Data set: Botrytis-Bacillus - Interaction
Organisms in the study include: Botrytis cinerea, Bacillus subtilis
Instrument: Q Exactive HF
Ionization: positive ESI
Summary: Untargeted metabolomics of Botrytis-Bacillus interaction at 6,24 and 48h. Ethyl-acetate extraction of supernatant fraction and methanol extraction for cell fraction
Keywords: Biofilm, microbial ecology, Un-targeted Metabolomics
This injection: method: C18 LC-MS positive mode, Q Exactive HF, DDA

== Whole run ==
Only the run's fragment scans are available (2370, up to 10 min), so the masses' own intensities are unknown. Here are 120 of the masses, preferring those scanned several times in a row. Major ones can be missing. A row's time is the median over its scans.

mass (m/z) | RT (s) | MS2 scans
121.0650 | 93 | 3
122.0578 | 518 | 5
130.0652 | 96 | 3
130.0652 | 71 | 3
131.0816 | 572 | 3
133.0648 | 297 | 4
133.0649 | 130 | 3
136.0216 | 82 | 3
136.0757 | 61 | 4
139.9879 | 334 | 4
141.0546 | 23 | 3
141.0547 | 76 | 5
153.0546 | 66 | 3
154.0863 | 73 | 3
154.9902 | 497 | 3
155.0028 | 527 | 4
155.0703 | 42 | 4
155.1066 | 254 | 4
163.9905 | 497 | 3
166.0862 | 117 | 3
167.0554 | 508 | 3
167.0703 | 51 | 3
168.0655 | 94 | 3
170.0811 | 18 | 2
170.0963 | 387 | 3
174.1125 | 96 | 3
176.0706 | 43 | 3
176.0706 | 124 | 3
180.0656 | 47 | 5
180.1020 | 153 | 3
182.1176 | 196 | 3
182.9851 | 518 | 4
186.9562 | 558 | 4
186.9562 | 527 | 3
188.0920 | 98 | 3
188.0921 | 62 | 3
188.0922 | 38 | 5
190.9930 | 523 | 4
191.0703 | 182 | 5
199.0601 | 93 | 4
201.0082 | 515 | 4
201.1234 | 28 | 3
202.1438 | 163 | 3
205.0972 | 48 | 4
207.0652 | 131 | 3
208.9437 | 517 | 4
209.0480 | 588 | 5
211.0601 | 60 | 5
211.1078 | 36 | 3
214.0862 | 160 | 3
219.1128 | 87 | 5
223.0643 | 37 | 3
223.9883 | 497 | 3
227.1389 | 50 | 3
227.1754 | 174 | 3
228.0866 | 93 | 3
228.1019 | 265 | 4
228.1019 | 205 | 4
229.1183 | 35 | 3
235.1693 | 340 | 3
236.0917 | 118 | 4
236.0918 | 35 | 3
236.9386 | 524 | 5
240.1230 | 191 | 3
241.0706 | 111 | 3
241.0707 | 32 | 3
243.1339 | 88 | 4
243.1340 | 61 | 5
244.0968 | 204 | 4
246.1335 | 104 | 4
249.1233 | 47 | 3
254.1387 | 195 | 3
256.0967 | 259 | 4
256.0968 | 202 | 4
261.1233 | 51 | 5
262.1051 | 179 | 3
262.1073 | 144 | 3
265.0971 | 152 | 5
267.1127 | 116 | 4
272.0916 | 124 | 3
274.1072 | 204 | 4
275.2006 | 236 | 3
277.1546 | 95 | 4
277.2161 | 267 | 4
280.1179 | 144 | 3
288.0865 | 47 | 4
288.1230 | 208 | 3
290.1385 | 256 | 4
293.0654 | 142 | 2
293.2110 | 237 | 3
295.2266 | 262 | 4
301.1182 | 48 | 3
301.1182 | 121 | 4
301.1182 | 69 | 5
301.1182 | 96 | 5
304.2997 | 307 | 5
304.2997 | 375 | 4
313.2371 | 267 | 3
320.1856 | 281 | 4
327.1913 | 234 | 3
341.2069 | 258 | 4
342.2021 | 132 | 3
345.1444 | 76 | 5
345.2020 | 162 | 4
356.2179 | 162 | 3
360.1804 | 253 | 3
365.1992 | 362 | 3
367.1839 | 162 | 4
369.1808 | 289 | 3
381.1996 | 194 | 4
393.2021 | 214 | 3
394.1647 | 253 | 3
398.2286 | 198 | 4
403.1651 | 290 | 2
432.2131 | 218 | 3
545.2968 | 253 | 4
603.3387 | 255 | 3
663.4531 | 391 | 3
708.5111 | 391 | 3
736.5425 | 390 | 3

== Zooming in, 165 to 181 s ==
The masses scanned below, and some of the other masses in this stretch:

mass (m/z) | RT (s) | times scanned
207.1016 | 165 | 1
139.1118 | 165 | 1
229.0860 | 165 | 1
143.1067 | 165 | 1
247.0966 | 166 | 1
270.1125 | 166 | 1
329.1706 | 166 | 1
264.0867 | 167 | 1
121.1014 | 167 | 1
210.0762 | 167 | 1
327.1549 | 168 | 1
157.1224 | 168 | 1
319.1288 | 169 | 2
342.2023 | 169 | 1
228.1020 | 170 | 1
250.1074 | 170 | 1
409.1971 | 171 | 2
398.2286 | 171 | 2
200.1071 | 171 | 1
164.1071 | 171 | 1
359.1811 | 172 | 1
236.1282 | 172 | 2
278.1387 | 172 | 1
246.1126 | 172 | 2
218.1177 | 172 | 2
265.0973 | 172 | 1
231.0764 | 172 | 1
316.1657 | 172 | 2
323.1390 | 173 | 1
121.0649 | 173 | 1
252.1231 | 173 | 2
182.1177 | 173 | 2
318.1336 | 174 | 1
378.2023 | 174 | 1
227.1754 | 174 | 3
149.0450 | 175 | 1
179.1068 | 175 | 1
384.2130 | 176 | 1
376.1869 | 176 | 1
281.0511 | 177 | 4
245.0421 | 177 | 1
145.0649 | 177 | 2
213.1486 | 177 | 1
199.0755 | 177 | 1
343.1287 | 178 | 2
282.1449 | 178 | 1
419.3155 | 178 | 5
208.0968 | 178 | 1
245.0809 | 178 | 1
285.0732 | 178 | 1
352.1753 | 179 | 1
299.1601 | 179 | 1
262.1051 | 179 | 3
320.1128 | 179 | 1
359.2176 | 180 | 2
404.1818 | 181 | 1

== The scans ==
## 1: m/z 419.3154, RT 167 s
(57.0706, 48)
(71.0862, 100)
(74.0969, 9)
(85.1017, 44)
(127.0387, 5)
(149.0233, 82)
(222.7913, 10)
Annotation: Likely formula C26H42O4 ([M+H]+, ion C26H43O4+). Class: Benzene and substituted derivatives.
Peaks: 57.0706 C4H9+ | 71.0862 C5H11+ | 85.1017 C6H13+ | 127.0387 C6H7O3+ | 149.0233 C8H5O3+

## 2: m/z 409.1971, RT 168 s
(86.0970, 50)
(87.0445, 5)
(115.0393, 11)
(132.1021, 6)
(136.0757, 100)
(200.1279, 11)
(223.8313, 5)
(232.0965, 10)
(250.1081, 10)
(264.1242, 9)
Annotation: Likely formula C20H28N2O7 ([M+H]+, ion C20H29N2O7+). Class: Carboxylic acids and derivatives.
Peaks: 86.0970 C5H12N+ | 87.0445 C4H7O2+ | 115.0393 C5H7O3+ | 132.1021 C6H14NO2+ | 136.0757 C8H10NO+ | 200.1279 C10H18NO3+ | 232.0965 C13H14NO3+ | 250.1081 C13H16NO4+ | 264.1242 C14H18NO4+

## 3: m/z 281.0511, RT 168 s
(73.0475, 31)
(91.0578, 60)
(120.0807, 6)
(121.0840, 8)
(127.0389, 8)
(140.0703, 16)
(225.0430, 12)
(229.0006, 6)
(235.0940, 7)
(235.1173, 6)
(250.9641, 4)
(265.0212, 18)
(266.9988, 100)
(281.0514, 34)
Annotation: Likely siloxane background ion.

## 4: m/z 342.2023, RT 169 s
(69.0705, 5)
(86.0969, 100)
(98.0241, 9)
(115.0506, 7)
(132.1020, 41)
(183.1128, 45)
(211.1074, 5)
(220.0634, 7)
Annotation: Likely formula C16H27N3O5 ([M+H]+, ion C16H28N3O5+).
Possible structures for C16H27N3O5 [M+H]+ (probability): CC(C)CC(NC(=O)C(NC(=O)C1CCC(=O)N1)C(C)C)C(=O)O (in silico) 9% | CCC(C)C(NC(=O)C(NC(=O)C1CCC(=O)N1)C(C)C)C(=O)O (in silico) 4% | something else 87%
Peaks: 69.0705 C5H9+ | 86.0969 C5H12N+ | 98.0241 C4H4NO2+ | 115.0506 C4H7N2O2+ | 132.1020 C6H14NO2+ | 183.1128 C9H15N2O2+ | 211.1074 C10H15N2O3+

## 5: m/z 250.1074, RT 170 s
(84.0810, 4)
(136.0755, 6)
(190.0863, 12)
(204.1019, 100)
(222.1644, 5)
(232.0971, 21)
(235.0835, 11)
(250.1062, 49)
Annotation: Likely formula C13H15NO4 ([M+H]+, ion C13H16NO4+). Class: Carboxylic acids and derivatives.
Peaks: 84.0810 C5H10N+ | 136.0755 C8H10NO+ | 190.0863 C11H12NO2+ loss of C2H4O2 | 204.1019 C12H14NO2+ loss of CH2O2 | 232.0971 C13H14NO3+ loss of H2O | 250.1062 C13H16NO4+ precursor

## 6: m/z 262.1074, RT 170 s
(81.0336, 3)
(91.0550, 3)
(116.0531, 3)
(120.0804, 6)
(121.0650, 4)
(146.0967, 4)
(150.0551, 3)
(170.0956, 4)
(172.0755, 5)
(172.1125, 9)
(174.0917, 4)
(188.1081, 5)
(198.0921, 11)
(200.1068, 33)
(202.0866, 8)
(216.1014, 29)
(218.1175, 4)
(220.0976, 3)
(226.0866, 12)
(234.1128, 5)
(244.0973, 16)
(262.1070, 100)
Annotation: Likely formula C14H15NO4 ([M+H]+, ion C14H16NO4+).
Peaks: 81.0336 C5H5O+ | 91.0550 C7H7+ | 120.0804 C8H10N+ | 121.0650 C8H9O+ | 146.0967 C10H12N+ | 150.0551 C8H8NO2+ | 172.0755 C11H10NO+ loss of C3H6O3 | 172.1125 C12H14N+ loss of C2H2O4 | 174.0917 C11H12NO+ loss of C3H4O3 | 188.1081 C12H14NO+ loss of C2H2O3 | 198.0921 C13H12NO+ loss of CH2O2 + H2O | 200.1068 C13H14NO+ loss of CH2O3 | 202.0866 C12H12NO2+ loss of C2H4O2 | 216.1014 C13H14NO2+ loss of CH2O2 | 218.1175 C13H16NO2+ loss of CO2 | 220.0976 C12H14NO3+ loss of C2H2O | 226.0866 C14H12NO2+ loss of 2 H2O | 234.1128 C13H16NO3+ loss of CO | 244.0973 C14H14NO3+ loss of H2O | 262.1070 C14H16NO4+ precursor

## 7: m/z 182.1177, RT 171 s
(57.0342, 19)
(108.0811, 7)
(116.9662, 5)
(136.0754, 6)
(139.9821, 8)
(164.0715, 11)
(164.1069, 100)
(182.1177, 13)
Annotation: Likely formula C10H15NO2 ([M+H]+, ion C10H16NO2+).
Possible structures for C10H15NO2 [M+H]+ (probability): Etilefrine, CCNCC(O)c1cccc(O)c1 14% | something else 86%
Peaks: 57.0342 C3H5O+ | 108.0811 C7H10N+ loss of C3H6O2 | 136.0754 C8H10NO+ loss of C2H6O | 164.1069 C10H14NO+ loss of H2O | 182.1177 C10H16NO2+ precursor

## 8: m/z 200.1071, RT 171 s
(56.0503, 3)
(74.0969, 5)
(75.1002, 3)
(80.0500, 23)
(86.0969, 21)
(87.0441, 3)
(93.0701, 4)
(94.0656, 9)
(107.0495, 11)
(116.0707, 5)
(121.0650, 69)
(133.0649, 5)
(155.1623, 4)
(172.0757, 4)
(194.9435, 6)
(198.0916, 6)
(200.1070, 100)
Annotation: Ion formula C13H14NO+; adduct and structure open.
Peaks: 56.0503 C3H6N+ | 80.0500 C5H6N+ | 93.0701 C7H9+ | 94.0656 C6H8N+ | 107.0495 C7H7O+ loss of C6H7N | 121.0650 C8H9O+ loss of C5H5N | 133.0649 C9H9O+ loss of C4H5N | 172.0757 C11H10NO+ loss of C2H4 | 200.1070 C13H14NO+ precursor

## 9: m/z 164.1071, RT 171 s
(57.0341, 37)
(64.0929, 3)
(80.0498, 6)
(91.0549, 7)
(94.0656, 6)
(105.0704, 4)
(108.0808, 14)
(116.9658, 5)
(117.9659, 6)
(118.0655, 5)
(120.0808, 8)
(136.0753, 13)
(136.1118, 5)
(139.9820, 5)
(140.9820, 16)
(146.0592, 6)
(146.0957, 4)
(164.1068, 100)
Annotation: Likely formula C10H13NO ([M+H]+, ion C10H14NO+).
Possible structures for C10H13NO [M+H]+ (probability): 5-propionyl-2,3-dihydro-1H-pyrrolizine, CCC(=O)c1ccc2n1CCC2 41% | something else 59%
Peaks: 57.0341 C3H5O+ | 80.0498 C5H6N+ loss of C5H8O | 91.0549 C7H7+ loss of C3H7NO | 94.0656 C6H8N+ loss of C4H6O | 105.0704 C8H9+ loss of C2H5NO | 108.0808 C7H10N+ loss of C3H4O | 118.0655 C8H8N+ loss of C2H6O | 120.0808 C8H10N+ loss of C2H4O | 136.0753 C8H10NO+ loss of C2H4 | 136.1118 C9H14N+ loss of CO | 164.1068 C10H14NO+ precursor

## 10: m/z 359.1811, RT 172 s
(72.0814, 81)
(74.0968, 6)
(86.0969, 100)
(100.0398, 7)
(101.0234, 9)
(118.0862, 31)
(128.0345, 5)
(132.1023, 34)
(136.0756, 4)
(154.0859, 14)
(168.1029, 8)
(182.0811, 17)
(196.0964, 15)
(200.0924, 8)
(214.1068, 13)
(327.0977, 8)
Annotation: Likely formula C16H26N2O7 ([M+H]+, ion C16H27N2O7+). Class: Carboxylic acids and derivatives.
Peaks: 72.0814 C4H10N+ | 74.0968 C4H12N+ | 86.0969 C5H12N+ | 100.0398 C4H6NO2+ | 101.0234 C4H5O3+ | 118.0862 C5H12NO2+ | 128.0345 C5H6NO3+ | 132.1023 C6H14NO2+ | 136.0756 C8H10NO+ | 154.0859 C8H12NO2+ | 168.1029 C9H14NO2+ | 182.0811 C9H12NO3+ | 196.0964 C10H14NO3+ | 200.0924 C9H14NO4+

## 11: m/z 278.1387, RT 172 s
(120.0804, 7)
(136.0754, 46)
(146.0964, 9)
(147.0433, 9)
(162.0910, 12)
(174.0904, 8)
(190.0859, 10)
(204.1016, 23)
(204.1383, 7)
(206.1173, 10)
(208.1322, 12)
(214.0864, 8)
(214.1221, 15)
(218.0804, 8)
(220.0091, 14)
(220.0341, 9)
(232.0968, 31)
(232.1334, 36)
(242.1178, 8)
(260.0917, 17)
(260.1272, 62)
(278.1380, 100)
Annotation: Ion formula C15H20NO4+; adduct and structure open.
Peaks: 120.0804 C8H10N+ | 136.0754 C8H10NO+ | 146.0964 C10H12N+ | 162.0910 C10H12NO+ | 190.0859 C11H12NO2+ loss of C4H8O2 | 204.1016 C12H14NO2+ loss of C3H6O2 | 204.1383 C13H18NO+ loss of C2H2O3 | 206.1173 C12H16NO2+ loss of C3H4O2 | 214.0864 C13H12NO2+ | 214.1221 C14H16NO+ loss of CH2O2 + H2O | 232.0968 C13H14NO3+ loss of C2H6O | 232.1334 C14H18NO2+ loss of CH2O2 | 242.1178 C15H16NO2+ loss of 2 H2O | 278.1380 C15H20NO4+ precursor

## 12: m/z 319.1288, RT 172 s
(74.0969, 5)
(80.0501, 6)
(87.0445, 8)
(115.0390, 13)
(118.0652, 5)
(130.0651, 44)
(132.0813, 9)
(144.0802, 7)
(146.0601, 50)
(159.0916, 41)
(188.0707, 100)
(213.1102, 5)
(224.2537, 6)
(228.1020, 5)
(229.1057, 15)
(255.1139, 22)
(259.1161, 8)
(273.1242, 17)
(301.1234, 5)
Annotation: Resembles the [M+H]+ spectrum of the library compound (CCC(=O)NC(Cc1c[nH]c2ccccc12)C(=O)O, m/z 261.1234); the precursor differs by +C2H2O2. That gives C16H18N2O5 ([M+H]+). The link is tentative.
Peaks: 115.0390 C5H7O3+ | 118.0652 C8H8N+ | 130.0651 C9H8N+ | 132.0813 C9H10N+ | 144.0802 C10H10N+ | 146.0601 C9H8NO+ | 159.0916 C10H11N2+ | 188.0707 C11H10NO2+ | 228.1020 C14H14NO2+ loss of C2H5NO3 | 255.1139 C15H15N2O2+ loss of CH2O2 + H2O | 273.1242 C15H17N2O3+ loss of CH2O2

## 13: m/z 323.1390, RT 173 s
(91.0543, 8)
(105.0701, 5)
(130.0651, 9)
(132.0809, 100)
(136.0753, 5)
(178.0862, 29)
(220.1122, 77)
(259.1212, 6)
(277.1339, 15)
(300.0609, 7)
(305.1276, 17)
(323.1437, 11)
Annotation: Likely formula C19H18N2O3 ([M+H]+, ion C19H19N2O3+).
Possible structures for C19H18N2O3 [M+H]+ (probability): O=C(CNC(Cc1ccccc1)C(=O)O)c1c[nH]c2ccccc12 (in silico) 19% | something else 81%
Peaks: 91.0543 C7H7+ | 105.0701 C8H9+ | 130.0651 C9H8N+ | 132.0809 C9H10N+ | 136.0753 C8H10NO+ | 178.0862 C10H12NO2+ | 220.1122 C16H14N+ | 277.1339 C18H17N2O+ loss of CH2O2

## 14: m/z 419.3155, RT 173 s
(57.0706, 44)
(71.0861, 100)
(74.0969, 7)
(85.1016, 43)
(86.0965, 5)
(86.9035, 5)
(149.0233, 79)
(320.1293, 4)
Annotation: Likely formula C26H42O4 ([M+H]+, ion C26H43O4+). Class: Benzene and substituted derivatives.
Peaks: 57.0706 C4H9+ | 71.0861 C5H11+ | 85.1016 C6H13+ | 149.0233 C8H5O3+

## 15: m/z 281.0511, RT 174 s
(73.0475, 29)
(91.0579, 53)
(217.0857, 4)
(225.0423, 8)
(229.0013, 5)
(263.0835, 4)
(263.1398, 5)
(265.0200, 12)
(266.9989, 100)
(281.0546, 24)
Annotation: Likely siloxane background ion.

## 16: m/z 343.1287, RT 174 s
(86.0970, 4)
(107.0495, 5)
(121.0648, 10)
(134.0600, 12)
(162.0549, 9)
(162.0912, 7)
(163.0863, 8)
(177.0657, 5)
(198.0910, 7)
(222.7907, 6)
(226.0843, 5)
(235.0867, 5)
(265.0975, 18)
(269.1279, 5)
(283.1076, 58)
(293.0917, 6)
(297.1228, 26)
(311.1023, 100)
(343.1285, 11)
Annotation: Likely formula C18H18N2O5 ([M+H]+, ion C18H19N2O5+).

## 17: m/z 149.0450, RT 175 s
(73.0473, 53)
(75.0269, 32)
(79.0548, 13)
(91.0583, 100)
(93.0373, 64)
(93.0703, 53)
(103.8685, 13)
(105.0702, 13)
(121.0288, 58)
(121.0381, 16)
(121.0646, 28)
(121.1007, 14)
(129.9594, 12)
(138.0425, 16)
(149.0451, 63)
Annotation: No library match. Formula: undetermined. Low-mass fragments fit 79.0548 C6H7+.

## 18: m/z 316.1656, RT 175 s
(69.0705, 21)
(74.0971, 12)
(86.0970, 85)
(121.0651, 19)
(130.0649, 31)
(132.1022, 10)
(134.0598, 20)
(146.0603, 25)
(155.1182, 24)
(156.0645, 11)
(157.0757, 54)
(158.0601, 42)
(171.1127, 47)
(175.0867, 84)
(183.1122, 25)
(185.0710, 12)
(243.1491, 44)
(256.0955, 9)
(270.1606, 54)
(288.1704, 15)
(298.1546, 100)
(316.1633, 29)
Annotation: C17H21N3O3, [M+H]+, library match (level 2). SMILES CC(C)CC1NC(=O)C2CC3(O)c4ccccc4NC3N2C1=O Isomers are not excluded. Compound class: Organoheterocyclic compounds > Indoles and derivatives.
Peaks: 86.0970 C5H12N+ | 130.0649 C9H8N+ | 134.0598 C8H8NO+ | 146.0603 C9H8NO+ | 155.1182 C8H15N2O+ | 157.0757 C10H9N2+ | 158.0601 C10H8NO+ | 171.1127 C8H15N2O2+ | 175.0867 C10H11N2O+ | 185.0710 C11H9N2O+ | 243.1491 C15H19N2O+ loss of C2H3NO2 | 270.1606 C16H20N3O+ loss of CH2O2 | 288.1704 C16H22N3O2+ loss of CO | 316.1633 C17H22N3O3+ precursor

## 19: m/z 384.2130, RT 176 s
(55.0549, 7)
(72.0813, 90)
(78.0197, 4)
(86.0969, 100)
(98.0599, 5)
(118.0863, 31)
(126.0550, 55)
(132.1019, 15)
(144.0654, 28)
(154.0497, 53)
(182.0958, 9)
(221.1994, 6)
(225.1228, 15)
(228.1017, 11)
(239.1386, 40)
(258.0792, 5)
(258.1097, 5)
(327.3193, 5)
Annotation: Ion formula C18H30N3O6+; adduct and structure open.
Peaks: 55.0549 C4H7+ | 72.0813 C4H10N+ | 78.0197 CH4NO3+ | 86.0969 C5H12N+ | 98.0599 C5H8NO+ | 118.0863 C5H12NO2+ | 126.0550 C6H8NO2+ | 132.1019 C6H14NO2+ | 144.0654 C6H10NO3+ | 154.0497 C7H8NO3+ | 239.1386 C12H19N2O3+ | 258.1097 C10H16N3O5+

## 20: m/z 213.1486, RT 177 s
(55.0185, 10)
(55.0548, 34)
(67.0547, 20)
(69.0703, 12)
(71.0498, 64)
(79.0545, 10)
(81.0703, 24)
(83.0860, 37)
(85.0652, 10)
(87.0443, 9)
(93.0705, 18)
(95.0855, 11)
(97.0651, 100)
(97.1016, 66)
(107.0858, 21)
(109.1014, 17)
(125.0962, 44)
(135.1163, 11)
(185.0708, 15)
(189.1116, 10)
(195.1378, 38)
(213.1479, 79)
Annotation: Ion formula C12H21O3+; adduct and structure open.
Peaks: 55.0185 C3H3O+ | 55.0548 C4H7+ | 67.0547 C5H7+ | 69.0703 C5H9+ | 71.0498 C4H7O+ | 79.0545 C6H7+ | 81.0703 C6H9+ | 83.0860 C6H11+ | 85.0652 C5H9O+ | 87.0443 C4H7O2+ | 93.0705 C7H9+ | 95.0855 C7H11+ | 97.0651 C6H9O+ | 97.1016 C7H13+ | 107.0858 C8H11+ | 109.1014 C8H13+ | 125.0962 C8H13O+ loss of C4H8O2 | 135.1163 C10H15+ loss of C2H6O3 | 195.1378 C12H19O2+ loss of H2O | 213.1479 C12H21O3+ precursor

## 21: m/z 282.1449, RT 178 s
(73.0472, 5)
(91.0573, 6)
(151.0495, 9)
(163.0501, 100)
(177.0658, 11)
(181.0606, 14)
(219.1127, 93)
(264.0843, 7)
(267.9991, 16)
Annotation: Likely formula C13H19N3O4 ([M+H]+, ion C13H20N3O4+). Class: Carboxylic acids and derivatives.
Peaks: 163.0501 C8H7N2O2+ | 177.0658 C9H9N2O2+ | 181.0606 C8H9N2O3+ | 219.1127 C12H15N2O2+ loss of CH5NO2

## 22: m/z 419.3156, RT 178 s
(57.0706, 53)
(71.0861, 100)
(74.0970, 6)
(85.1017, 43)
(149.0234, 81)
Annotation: Likely formula C26H42O4 ([M+H]+, ion C26H43O4+). Class: Benzene and substituted derivatives.
Peaks: 57.0706 C4H9+ | 71.0861 C5H11+ | 85.1017 C6H13+ | 149.0234 C8H5O3+

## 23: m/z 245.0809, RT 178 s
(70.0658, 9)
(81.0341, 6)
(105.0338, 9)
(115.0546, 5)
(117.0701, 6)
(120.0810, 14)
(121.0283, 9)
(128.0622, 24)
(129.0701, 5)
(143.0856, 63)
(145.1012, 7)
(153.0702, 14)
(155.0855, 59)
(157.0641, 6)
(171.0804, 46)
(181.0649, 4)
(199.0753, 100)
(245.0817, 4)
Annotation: Level 4: C14H12O4 | [M+H]+.
Peaks: 81.0341 C5H5O+ | 105.0338 C7H5O+ | 115.0546 C9H7+ | 117.0701 C9H9+ | 121.0283 C7H5O2+ | 128.0622 C10H8+• | 129.0701 C10H9+ | 143.0856 C11H11+ | 145.1012 C11H13+ loss of C3O4 | 153.0702 C12H9+ loss of C2H4O4 | 155.0855 C12H11+ loss of C2H2O4 | 171.0804 C12H11O+ loss of C2H2O3 | 181.0649 C13H9O+ loss of CH2O2 + H2O | 199.0753 C13H11O2+ loss of CH2O2 | 245.0817 C14H13O4+ precursor

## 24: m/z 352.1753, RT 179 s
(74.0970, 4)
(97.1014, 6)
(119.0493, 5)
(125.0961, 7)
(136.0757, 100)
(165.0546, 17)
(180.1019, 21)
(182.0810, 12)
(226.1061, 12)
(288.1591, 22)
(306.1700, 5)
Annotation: Likely formula C18H25NO6 ([M+H]+, ion C18H26NO6+). Class: Carboxylic acids and derivatives.
Possible structures for C18H25NO6 [M+H]+ (probability): O=C(O)CCCCCCCC(=O)NC(Cc1ccc(O)cc1)C(=O)O (in silico) 22% | something else 78%
Peaks: 74.0970 C4H12N+ | 97.1014 C7H13+ | 119.0493 C8H7O+ | 125.0961 C8H13O+ | 136.0757 C8H10NO+ | 165.0546 C9H9O3+ | 180.1019 C10H14NO2+ | 182.0810 C9H12NO3+ | 306.1700 C17H24NO4+ loss of CH2O2

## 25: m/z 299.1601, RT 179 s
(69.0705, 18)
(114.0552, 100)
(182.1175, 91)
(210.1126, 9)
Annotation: Ion formula probably C14H23N2O5+. Class: Carboxylic acids and derivatives.
Peaks: 69.0705 C5H9+ | 114.0552 C5H8NO2+ | 182.1175 C10H16NO2+ | 210.1126 C11H16NO3+ loss of C3H7NO2

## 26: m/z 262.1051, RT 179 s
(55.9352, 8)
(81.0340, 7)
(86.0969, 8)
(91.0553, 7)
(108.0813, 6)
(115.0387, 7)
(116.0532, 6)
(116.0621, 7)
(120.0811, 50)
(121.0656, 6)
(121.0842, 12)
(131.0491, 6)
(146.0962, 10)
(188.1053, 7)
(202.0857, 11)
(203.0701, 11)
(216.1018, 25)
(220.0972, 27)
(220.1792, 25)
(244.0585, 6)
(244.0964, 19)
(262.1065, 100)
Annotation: Likely formula C12H17NO4 ([M+Na]+, ion C12H17NNaO4+). A better scan would help confirm this.
Peaks: 81.0340 C5H5O+ | 86.0969 C5H12N+ | 91.0553 C7H7+ | 108.0813 C7H10N+ | 115.0387 C5H7O3+ | 116.0621 C9H8+• | 120.0811 C8H10N+ | 121.0656 C8H9O+ | 131.0491 C9H7O+ | 146.0962 C10H12N+ | 188.1053 C10H15NNaO+ loss of C2H2O3 | 203.0701 C12H11O3+ | 220.0972 C12H14NO3+ | 262.1065 C12H17NNaO4+ precursor

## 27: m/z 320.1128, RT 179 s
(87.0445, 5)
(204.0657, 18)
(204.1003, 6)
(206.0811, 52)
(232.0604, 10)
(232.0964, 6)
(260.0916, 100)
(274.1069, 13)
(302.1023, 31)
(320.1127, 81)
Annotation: Likely formula C16H17NO6 ([M+H]+, ion C16H18NO6+).
Peaks: 87.0445 C4H7O2+ | 204.0657 C11H10NO3+ | 206.0811 C11H12NO3+ | 232.0604 C12H10NO4+ loss of C4H8O2 | 232.0964 C13H14NO3+ loss of C3H4O3 | 260.0916 C14H14NO4+ loss of C2H4O2 | 302.1023 C16H16NO5+ loss of H2O | 320.1127 C16H18NO6+ precursor

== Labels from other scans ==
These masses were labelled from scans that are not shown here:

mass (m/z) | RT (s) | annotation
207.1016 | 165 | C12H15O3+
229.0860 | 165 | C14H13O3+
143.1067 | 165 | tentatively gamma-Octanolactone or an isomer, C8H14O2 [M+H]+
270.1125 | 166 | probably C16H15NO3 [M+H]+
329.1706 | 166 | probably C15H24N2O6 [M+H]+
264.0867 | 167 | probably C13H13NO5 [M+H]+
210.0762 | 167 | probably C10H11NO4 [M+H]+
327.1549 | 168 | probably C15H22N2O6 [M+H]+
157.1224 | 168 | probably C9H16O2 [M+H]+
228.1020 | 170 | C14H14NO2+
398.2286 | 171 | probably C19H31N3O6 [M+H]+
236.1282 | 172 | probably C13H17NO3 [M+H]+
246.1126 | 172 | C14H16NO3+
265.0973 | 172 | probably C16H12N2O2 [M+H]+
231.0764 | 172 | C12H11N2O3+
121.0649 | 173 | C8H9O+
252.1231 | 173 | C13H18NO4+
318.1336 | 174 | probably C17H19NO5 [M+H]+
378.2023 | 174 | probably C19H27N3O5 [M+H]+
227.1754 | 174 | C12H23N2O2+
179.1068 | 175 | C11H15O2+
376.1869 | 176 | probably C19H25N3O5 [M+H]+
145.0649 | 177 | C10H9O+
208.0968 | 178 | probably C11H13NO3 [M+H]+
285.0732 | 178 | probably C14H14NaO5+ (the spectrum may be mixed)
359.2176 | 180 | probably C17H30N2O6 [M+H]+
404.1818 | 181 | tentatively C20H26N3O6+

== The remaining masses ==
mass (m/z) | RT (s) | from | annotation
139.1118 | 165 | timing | probably [M+H-H2O]+ of the molecule that gives 157.1224 (C9H16O2)
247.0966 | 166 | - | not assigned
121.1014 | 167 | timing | probably [M+H-2H2O]+ of the molecule that gives 157.1224 (C9H16O2)
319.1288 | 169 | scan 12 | probably C16H18N2O5 [M+H]+
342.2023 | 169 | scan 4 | probably C16H27N3O5 [M+H]+
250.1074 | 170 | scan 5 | probably C13H15NO4 [M+H]+
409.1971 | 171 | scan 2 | probably C20H28N2O7 [M+H]+
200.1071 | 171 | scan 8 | C13H14NO+
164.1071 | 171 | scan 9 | probably C10H13NO [M+H]+
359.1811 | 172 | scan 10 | probably C16H26N2O7 [M+H]+
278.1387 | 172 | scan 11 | C15H20NO4+
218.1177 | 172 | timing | probably [M+H-H2O]+ of the molecule that gives 236.1282 (C13H17NO3)
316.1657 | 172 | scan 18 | putatively CC(C)CC1NC(=O)C2CC3(O)c4ccccc4NC3N2C1=O or an isomer, C17H21N3O3 [M+H]+
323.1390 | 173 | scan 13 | probably C19H18N2O3 [M+H]+
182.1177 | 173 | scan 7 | probably C10H15NO2 [M+H]+
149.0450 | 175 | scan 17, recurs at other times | not assigned (perhaps background, or a peak's tail)
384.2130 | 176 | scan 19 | C18H30N3O6+
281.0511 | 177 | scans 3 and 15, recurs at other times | probably a siloxane background ion (perhaps background, or a peak's tail)
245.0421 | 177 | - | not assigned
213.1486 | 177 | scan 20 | C12H21O3+
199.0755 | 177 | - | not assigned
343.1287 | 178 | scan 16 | probably C18H18N2O5 [M+H]+
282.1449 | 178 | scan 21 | probably C13H19N3O4 [M+H]+
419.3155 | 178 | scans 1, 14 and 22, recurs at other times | probably C26H42O4 [M+H]+ (perhaps background, or a peak's tail)
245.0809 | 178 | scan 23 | probably C14H12O4 [M+H]+
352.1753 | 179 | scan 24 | probably C18H25NO6 [M+H]+
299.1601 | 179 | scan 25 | tentatively C14H23N2O5+
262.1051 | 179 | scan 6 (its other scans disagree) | probably C14H15NO4 [M+H]+
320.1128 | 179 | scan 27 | probably C16H17NO6 [M+H]+

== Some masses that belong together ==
- At 168 s, 3 masses probably come from one molecule, C9H16O2: 157.1224 [M+H]+, 139.1118 [M+H-H2O]+ and 121.1014 [M+H-2H2O]+.
- At 172 s, 2 masses probably come from one molecule, C13H17NO3: 236.1282 [M+H]+ and 218.1177 [M+H-H2O]+.